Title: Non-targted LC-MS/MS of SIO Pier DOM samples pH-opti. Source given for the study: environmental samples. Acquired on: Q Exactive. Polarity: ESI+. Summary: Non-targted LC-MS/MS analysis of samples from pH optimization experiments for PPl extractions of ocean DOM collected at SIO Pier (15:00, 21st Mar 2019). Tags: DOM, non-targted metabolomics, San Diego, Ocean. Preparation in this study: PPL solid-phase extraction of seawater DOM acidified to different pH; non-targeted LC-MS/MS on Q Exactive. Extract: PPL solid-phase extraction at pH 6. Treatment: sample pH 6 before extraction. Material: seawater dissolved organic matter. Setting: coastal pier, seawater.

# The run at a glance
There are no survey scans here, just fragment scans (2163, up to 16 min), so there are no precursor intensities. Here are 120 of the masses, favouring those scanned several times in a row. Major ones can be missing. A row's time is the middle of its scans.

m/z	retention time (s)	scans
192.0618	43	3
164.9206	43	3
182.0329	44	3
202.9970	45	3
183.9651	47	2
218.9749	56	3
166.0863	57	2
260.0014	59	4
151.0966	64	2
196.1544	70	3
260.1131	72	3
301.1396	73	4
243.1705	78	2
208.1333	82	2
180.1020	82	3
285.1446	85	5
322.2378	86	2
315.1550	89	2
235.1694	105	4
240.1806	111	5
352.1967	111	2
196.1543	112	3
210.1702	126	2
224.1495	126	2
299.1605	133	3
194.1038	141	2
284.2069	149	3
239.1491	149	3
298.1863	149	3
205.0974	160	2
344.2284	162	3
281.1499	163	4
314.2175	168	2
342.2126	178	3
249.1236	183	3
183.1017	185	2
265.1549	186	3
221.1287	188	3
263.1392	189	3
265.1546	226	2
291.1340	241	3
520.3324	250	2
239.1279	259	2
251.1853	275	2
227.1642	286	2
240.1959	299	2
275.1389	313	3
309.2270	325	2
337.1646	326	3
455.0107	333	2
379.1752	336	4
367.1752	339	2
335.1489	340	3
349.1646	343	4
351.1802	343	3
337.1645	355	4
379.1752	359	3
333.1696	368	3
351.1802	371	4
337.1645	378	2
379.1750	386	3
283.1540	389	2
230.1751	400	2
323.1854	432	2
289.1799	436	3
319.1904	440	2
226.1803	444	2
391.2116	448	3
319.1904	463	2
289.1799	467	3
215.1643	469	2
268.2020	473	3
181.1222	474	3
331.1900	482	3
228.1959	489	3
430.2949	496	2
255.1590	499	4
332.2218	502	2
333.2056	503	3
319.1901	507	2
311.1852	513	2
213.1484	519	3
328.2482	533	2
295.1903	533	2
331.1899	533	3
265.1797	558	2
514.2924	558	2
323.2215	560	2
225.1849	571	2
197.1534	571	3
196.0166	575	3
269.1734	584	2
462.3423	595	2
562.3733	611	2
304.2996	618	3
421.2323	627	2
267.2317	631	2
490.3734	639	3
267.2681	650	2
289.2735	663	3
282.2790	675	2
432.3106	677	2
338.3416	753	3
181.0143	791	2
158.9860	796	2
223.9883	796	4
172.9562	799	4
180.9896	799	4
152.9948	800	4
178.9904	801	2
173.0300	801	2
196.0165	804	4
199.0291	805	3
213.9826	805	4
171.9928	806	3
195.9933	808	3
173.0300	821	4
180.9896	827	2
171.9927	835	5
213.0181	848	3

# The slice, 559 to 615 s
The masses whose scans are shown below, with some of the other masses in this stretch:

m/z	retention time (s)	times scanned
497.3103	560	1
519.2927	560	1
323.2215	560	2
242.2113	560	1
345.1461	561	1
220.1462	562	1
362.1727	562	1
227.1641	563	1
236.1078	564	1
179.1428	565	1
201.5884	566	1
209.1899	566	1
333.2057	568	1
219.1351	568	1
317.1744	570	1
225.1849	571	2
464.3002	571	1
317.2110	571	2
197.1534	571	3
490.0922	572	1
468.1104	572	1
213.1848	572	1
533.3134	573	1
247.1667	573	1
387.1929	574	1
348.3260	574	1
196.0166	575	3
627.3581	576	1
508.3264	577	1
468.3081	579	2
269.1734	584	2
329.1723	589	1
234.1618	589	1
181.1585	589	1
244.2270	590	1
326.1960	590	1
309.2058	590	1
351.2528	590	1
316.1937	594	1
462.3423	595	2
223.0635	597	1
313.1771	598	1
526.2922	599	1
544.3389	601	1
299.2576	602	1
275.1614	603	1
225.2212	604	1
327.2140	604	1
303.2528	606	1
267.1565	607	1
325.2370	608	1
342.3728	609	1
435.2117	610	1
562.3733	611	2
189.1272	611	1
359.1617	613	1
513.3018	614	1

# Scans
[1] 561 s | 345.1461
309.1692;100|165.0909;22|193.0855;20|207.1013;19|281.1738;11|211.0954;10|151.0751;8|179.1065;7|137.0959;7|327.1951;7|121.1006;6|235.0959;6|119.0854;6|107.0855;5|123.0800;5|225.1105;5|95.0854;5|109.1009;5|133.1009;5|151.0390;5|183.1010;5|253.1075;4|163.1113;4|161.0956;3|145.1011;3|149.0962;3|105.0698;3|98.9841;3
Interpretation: Losses from the precursor: HCl to 309.1692. Fragments with one fitting formula: 165.0909 C10H13O2+, 151.0751 C9H11O2+, 137.0959 C9H13O+, 123.0800 C8H11O+, 121.1006 C9H13+, 119.0854 C9H11+, 109.1009 C8H13+, 107.0855 C8H11+, 95.0854 C7H11+.

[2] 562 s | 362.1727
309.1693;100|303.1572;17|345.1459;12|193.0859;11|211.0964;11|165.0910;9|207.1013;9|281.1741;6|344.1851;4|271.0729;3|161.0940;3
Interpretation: Losses from the precursor: NH3 to 345.1459. Candidate ion formulas, none certain: C16H29NO6P+ 0.67; C21H25NNaO3+ 0.11. If C16H29NO6P+: assigned product ions: 345.1459 C16H26O6P+, 207.1013 C12H15O3+, 193.0859 C11H13O3+, 165.0910 C10H13O2+.

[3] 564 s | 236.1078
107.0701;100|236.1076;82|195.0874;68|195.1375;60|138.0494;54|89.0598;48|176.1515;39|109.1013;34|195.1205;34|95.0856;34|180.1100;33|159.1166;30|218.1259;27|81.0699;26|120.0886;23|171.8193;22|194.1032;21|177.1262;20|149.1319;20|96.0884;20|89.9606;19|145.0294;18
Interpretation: Ion formula C11H19NNaOS+; adduct and structure open. Another ion of the same compound would help confirm this.

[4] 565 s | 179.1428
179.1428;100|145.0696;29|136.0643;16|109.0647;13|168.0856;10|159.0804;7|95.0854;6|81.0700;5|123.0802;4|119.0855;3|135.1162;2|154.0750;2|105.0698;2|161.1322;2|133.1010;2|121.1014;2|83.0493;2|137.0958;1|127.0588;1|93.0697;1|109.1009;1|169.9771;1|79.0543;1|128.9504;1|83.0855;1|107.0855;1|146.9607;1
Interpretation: Likely formula C12H18O ([M+H]+, ion C12H19O+).

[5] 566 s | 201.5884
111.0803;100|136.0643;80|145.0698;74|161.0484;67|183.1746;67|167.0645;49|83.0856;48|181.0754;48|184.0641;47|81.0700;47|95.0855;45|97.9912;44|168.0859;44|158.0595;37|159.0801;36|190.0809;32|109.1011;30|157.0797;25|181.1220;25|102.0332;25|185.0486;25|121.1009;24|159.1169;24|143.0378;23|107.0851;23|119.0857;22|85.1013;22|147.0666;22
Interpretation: No confident match or formula.

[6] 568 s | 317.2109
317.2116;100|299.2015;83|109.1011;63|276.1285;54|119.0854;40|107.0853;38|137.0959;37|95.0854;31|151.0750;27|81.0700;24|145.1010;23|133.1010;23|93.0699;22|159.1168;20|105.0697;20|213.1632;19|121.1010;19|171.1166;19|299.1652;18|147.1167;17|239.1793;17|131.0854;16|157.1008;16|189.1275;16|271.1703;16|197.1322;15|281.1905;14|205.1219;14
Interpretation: Ion formula C20H29O3+; adduct and structure open.
Structure candidates for C20H28O3 [M+H]+, most likely first:
hydroxyretinoate, CC(C=CC1=C(C)C(O)CCC1(C)C)=CC=CC(C)=CC(=O)O, p=0.38
18-hydroxyretinoate, CC(C=CC1=C(CO)CCCC1(C)C)=CC=CC(C)=CC(=O)O, p=0.04
C=C1CCC2C(C)(C)C(=O)CCC2(C)C1CCC1=CC(=O)OC1, p=0.03
none of these, p=0.55
Peak formulas, by exact mass:
81.0700 C6H9+
93.0699 C7H9+
95.0854 C7H11+
105.0697 C8H9+
107.0853 C8H11+
109.1011 C8H13+
119.0854 C9H11+
121.1010 C9H13+
131.0854 C10H11+
133.1010 C10H13+
137.0959 C9H13O+
145.1010 C11H13+
147.1167 C11H15+
151.0750 C9H11O2+
157.1008 C12H13+
159.1168 C12H15+
171.1166 C13H15+
189.1275 C13H17O+
197.1322 C15H17+
205.1219 C13H17O2+
213.1632 C16H21+
239.1793 C18H23+ loss of C2H6O3
281.1905 C20H25O+ loss of 2 H2O
317.2116 precursor

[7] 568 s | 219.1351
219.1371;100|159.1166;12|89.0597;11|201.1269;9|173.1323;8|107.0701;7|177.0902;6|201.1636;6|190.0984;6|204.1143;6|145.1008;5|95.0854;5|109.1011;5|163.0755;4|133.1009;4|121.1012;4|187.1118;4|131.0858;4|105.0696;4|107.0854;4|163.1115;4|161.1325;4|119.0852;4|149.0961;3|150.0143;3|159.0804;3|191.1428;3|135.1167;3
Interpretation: Fragments with one fitting formula: 163.1115 C11H15O+, 149.0961 C10H13O+, 145.1008 C11H13+, 135.1167 C10H15+, 121.1012 C9H13+, 109.1011 C8H13+, 107.0854 C8H11+, 107.0701 C4H11O3+, 95.0854 C7H11+, 89.0597 C4H9O2+. Often a marker: 89.0597 (polyethylene glycol unit); isomers are possible.

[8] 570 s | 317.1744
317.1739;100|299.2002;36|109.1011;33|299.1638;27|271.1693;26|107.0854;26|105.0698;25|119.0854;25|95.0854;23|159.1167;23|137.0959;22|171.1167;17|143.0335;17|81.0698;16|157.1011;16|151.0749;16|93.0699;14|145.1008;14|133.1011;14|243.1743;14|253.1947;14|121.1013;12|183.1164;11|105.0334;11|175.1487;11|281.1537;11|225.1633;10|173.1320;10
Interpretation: Ion formula C19H25O4+; adduct and structure open.
Peak formulas, by exact mass:
81.0698 C6H9+
93.0699 C7H9+
95.0854 C7H11+
105.0334 C7H5O+
105.0698 C8H9+
107.0854 C8H11+
109.1011 C8H13+
119.0854 C9H11+
121.1013 C9H13+
133.1011 C10H13+
137.0959 C9H13O+
143.0335 C6H7O4+
145.1008 C11H13+
151.0749 C9H11O2+
157.1011 C12H13+
159.1167 C12H15+
171.1167 C13H15+
173.1320 C13H17+
175.1487 C13H19+
183.1164 C14H15+
225.1633 C17H21+ loss of C2H4O4
243.1743 C17H23O+ loss of C2H2O3
271.1693 C18H23O2+ loss of CH2O2
281.1537 C19H21O2+ loss of 2 H2O
299.1638 C19H23O3+ loss of H2O
317.1739 precursor

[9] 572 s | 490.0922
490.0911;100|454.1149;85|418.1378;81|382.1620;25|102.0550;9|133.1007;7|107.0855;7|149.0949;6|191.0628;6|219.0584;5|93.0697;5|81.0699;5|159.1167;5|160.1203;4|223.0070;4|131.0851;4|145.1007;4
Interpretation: Losses from the precursor: HCl to 454.1149. Fragments with one fitting formula: 159.1167 C12H15+, 133.1007 C10H13+, 107.0855 C8H11+, 102.0550 C4H8NO2+, 93.0697 C7H9+, 81.0699 C6H9+.

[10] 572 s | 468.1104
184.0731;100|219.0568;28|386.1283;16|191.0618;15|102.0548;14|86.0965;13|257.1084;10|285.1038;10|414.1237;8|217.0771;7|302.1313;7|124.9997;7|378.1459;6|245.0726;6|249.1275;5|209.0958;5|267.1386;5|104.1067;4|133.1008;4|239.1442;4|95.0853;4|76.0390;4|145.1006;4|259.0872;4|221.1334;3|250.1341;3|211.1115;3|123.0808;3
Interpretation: Reads as calcium adduct ion (CaC18H26N3O7S+).

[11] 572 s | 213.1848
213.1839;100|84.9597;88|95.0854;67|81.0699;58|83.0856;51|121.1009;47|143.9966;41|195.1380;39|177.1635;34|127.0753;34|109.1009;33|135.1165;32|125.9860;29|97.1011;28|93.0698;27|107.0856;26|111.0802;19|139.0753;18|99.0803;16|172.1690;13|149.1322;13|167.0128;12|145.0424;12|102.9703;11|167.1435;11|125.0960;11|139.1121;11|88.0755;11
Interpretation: Likely formula C13H24O2 ([M+H]+, ion C13H25O2+).
Peak formulas, by exact mass:
81.0699 C6H9+
83.0856 C6H11+
93.0698 C7H9+
95.0854 C7H11+
97.1011 C7H13+
99.0803 C6H11O+
107.0856 C8H11+
109.1009 C8H13+
111.0802 C7H11O+
125.0960 C8H13O+ loss of C5H12O
127.0753 C7H11O2+ loss of C6H14
135.1165 C10H15+
139.1121 C9H15O+ loss of C4H10O
149.1322 C11H17+
167.1435 C11H19O+ loss of C2H6O
177.1635 C13H21+ loss of 2 H2O
213.1839 precursor

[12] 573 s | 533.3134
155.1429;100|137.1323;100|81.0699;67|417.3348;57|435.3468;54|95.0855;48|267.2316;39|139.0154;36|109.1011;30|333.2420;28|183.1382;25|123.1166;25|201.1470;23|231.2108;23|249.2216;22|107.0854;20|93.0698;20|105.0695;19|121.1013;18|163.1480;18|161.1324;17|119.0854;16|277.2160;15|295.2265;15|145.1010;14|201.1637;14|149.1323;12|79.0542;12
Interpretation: Fragments with one fitting formula: 163.1480 C12H19+, 161.1324 C12H17+, 155.1429 C10H19O+, 149.1323 C11H17+, 145.1010 C11H13+, 137.1323 C10H17+, 123.1166 C9H15+, 121.1013 C9H13+, 119.0854 C9H11+, 109.1011 C8H13+, 107.0854 C8H11+, 105.0695 C8H9+, 95.0855 C7H11+, 93.0698 C7H9+, 81.0699 C6H9+, 79.0542 C6H7+.

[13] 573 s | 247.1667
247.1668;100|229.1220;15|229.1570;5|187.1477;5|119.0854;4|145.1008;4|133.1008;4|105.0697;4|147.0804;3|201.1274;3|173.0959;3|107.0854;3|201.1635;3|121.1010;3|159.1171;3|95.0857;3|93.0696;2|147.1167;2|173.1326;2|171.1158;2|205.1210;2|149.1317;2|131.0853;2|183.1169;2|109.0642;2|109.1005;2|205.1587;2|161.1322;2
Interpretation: Ion formula C14H24NaO2+; adduct and structure open. Another ion of the same compound would help confirm this.
Peak formulas, by exact mass:
93.0696 C7H9+
95.0857 C7H11+
105.0697 C8H9+
107.0854 C8H11+
109.0642 C7H9O+
109.1005 C8H13+
119.0854 C9H11+
121.1010 C9H13+
131.0853 C10H11+
133.1008 C10H13+
145.1008 C11H13+
147.1167 C11H15+
149.1317 C11H17+ loss of C3H7NaO2
159.1171 C12H15+
161.1322 C12H17+
173.1326 C13H17+
187.1477 C14H19+
205.1587 C14H21O+
229.1570 C14H22NaO+ loss of H2O
247.1668 precursor

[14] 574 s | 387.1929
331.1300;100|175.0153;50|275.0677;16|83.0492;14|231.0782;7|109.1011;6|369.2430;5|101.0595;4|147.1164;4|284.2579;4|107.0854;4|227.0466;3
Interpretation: Best ion formula, uncertain: C21H27N2O5+.

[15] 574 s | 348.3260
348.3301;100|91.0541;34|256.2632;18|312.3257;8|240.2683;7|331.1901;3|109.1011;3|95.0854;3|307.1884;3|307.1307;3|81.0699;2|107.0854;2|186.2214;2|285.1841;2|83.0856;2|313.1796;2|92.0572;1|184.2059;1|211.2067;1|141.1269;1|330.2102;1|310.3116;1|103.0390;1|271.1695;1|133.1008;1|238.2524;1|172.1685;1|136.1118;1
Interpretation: Candidate ion formulas, none certain: C23H42NO+ 0.78. The first would be C23H41NO as [M+H]+. If C23H42NO+: fragments: 256.2632 C16H34NO+, 240.2683 C16H34N+, 186.2214 C12H28N+, 184.2059 C12H26N+, 109.1011 C8H13+, 107.0854 C8H11+, 95.0854 C7H11+, 91.0541 C7H7+, 83.0856 C6H11+, 81.0699 C6H9+.

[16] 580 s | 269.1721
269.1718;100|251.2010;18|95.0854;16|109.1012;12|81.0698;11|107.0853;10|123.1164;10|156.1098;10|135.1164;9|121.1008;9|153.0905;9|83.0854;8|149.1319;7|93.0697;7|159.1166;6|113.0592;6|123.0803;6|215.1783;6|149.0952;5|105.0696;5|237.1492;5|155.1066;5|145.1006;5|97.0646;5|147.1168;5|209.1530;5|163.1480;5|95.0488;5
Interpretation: Fragments with one fitting formula: 149.1319 C11H17+, 83.0854 C6H11+.

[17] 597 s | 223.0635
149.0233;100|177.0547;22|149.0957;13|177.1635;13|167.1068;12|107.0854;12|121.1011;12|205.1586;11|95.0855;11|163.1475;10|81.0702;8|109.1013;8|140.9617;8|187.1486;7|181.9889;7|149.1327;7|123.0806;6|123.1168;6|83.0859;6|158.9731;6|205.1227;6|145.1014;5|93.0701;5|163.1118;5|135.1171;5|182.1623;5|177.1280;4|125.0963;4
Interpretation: Fragments with one fitting formula: 107.0854 C8H11+, 95.0855 C7H11+, 93.0701 C7H9+, 83.0859 C6H11+, 81.0702 C6H9+.

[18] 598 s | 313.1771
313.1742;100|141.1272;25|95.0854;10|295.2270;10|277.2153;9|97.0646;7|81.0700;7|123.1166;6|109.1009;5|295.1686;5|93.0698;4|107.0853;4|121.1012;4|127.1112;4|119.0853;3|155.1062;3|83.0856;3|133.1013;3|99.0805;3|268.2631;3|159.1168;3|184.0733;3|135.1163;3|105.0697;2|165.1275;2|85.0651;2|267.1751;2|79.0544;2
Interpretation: Fragments with one fitting formula: 165.1275 C11H17O+, 159.1168 C12H15+, 155.1062 C9H15O2+, 141.1272 C9H17O+, 135.1163 C10H15+, 133.1013 C10H13+, 127.1112 C8H15O+, 123.1166 C9H15+, 121.1012 C9H13+, 119.0853 C9H11+, 109.1009 C8H13+, 107.0853 C8H11+, 105.0697 C8H9+, 99.0805 C6H11O+, 97.0646 C6H9O+, 95.0854 C7H11+, 93.0698 C7H9+, 85.0651 C5H9O+, 83.0856 C6H11+, 81.0700 C6H9+, 79.0544 C6H7+.

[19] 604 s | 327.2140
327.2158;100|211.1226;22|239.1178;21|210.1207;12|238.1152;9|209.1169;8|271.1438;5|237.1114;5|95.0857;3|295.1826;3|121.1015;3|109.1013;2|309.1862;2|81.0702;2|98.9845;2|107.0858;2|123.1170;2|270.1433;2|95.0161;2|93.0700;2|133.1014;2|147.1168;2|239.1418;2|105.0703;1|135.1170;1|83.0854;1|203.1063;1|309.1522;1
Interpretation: Fragments with one fitting formula: 147.1168 C11H15+, 135.1170 C10H15+, 133.1014 C10H13+, 123.1170 C9H15+, 121.1015 C9H13+, 109.1013 C8H13+, 107.0858 C8H11+, 95.0857 C7H11+, 93.0700 C7H9+, 83.0854 C6H11+, 81.0702 C6H9+.

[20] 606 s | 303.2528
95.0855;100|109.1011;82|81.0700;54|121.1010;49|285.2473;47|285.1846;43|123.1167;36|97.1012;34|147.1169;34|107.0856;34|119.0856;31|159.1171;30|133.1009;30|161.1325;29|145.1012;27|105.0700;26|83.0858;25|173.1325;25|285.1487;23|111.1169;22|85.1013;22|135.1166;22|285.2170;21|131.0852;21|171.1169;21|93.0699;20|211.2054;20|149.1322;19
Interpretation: Tentatively the lipid MG 14:0 (C17H34O4, [M+H]+).
Peak formulas, by exact mass:
81.0700 C6H9+
83.0858 C6H11+
85.1013 C6H13+
93.0699 C7H9+
95.0855 C7H11+
97.1012 C7H13+
105.0700 C8H9+
107.0856 C8H11+
109.1011 C8H13+
111.1169 C8H15+
119.0856 C9H11+
121.1010 C9H13+
123.1167 C9H15+
131.0852 C10H11+
133.1009 C10H13+
135.1166 C10H15+
145.1012 C11H13+
147.1169 C11H15+
149.1322 C11H17+
159.1171 C12H15+
161.1325 C12H17+
211.2054 C14H27O+ loss of C3H8O3

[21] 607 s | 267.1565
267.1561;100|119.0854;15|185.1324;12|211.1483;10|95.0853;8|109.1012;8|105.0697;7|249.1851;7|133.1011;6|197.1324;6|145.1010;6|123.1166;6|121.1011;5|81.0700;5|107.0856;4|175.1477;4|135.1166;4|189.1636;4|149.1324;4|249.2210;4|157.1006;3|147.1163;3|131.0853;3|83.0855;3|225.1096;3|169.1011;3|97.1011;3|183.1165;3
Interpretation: Best ion formula, uncertain: C13H24NaO4+. Another ion of the same compound would help confirm this.
Peak formulas, by exact mass:
81.0700 C6H9+
83.0855 C6H11+
95.0853 C7H11+
97.1011 C7H13+
105.0697 C8H9+
107.0856 C8H11+
109.1012 C8H13+
119.0854 C9H11+
121.1011 C9H13+
123.1166 C9H15+
131.0853 C10H11+
133.1011 C10H13+
135.1166 C10H15+
145.1010 C11H13+
147.1163 C11H15+
149.1324 C11H17+
157.1006 C12H13+
175.1477 C13H19+
225.1096 C10H18NaO4+ loss of C3H6
267.1561 precursor

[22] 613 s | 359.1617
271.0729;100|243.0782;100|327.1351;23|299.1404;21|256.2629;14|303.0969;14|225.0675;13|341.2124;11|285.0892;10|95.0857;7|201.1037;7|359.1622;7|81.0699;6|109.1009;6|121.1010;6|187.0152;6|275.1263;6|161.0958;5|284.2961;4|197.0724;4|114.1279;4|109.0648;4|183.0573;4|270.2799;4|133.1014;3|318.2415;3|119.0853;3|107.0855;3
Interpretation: Losses from the precursor: CH4O to 327.1351, C2H4O2 to 299.1404. Fragments with one fitting formula: 121.1010 C9H13+, 109.1009 C8H13+, 95.0857 C7H11+, 81.0699 C6H9+. Candidate ion formulas, none certain: C17H28O6P+ 0.30.

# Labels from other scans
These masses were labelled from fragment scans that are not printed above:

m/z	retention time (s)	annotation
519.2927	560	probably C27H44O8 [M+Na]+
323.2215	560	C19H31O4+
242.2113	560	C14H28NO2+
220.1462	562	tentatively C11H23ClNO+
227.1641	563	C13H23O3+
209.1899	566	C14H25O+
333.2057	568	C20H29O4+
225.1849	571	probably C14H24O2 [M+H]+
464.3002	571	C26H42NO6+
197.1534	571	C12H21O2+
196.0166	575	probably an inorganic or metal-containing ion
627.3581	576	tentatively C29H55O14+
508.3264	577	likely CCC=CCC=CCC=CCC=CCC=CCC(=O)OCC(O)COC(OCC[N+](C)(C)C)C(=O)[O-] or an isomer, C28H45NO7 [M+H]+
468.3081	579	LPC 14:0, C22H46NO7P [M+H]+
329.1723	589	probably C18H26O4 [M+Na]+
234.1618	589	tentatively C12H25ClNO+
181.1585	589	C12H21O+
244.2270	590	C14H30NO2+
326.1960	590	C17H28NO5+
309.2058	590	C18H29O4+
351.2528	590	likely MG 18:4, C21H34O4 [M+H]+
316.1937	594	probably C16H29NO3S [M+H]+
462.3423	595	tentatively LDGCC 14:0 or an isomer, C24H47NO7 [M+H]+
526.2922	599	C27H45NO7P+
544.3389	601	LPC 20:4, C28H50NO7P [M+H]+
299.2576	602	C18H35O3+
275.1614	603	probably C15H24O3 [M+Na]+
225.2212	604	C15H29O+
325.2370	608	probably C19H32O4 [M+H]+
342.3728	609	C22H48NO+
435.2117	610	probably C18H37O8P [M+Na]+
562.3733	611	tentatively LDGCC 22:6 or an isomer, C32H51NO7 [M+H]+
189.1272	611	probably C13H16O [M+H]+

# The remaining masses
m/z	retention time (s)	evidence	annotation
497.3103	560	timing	probably [M+H]+ of the molecule that gives 519.2927 (C27H44O8)
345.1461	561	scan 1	not assigned
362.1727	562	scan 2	not assigned
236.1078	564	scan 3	probably C11H19NNaOS+
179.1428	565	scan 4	probably C12H18O [M+H]+
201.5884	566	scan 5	not assigned
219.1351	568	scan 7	not assigned
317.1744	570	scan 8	C19H25O4+
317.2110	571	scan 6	C20H29O3+
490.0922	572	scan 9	not assigned
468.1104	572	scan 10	probably a calcium adduct ion
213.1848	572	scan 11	probably C13H24O2 [M+H]+
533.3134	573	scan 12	not assigned
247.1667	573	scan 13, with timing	probably [M+Na]+ of the molecule that gives 225.1849 (C14H24O2)
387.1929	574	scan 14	tentatively C21H27N2O5+
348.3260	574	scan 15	not assigned
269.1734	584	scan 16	not assigned
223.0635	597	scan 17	not assigned
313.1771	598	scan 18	not assigned
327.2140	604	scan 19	not assigned
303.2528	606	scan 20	tentatively MG 14:0, C17H34O4 [M+H]+
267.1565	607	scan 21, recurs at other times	tentatively C13H24NaO4+ (perhaps background, or a peak's tail)
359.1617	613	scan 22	not assigned
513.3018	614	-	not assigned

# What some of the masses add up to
- At 560 s, 2 masses probably come from one molecule, C27H44O8: 519.2927 [M+Na]+ and 497.3103 [M+H]+.
- At 571 s, 2 masses probably come from one molecule, C14H24O2: 225.1849 [M+H]+ and 247.1667 [M+Na]+.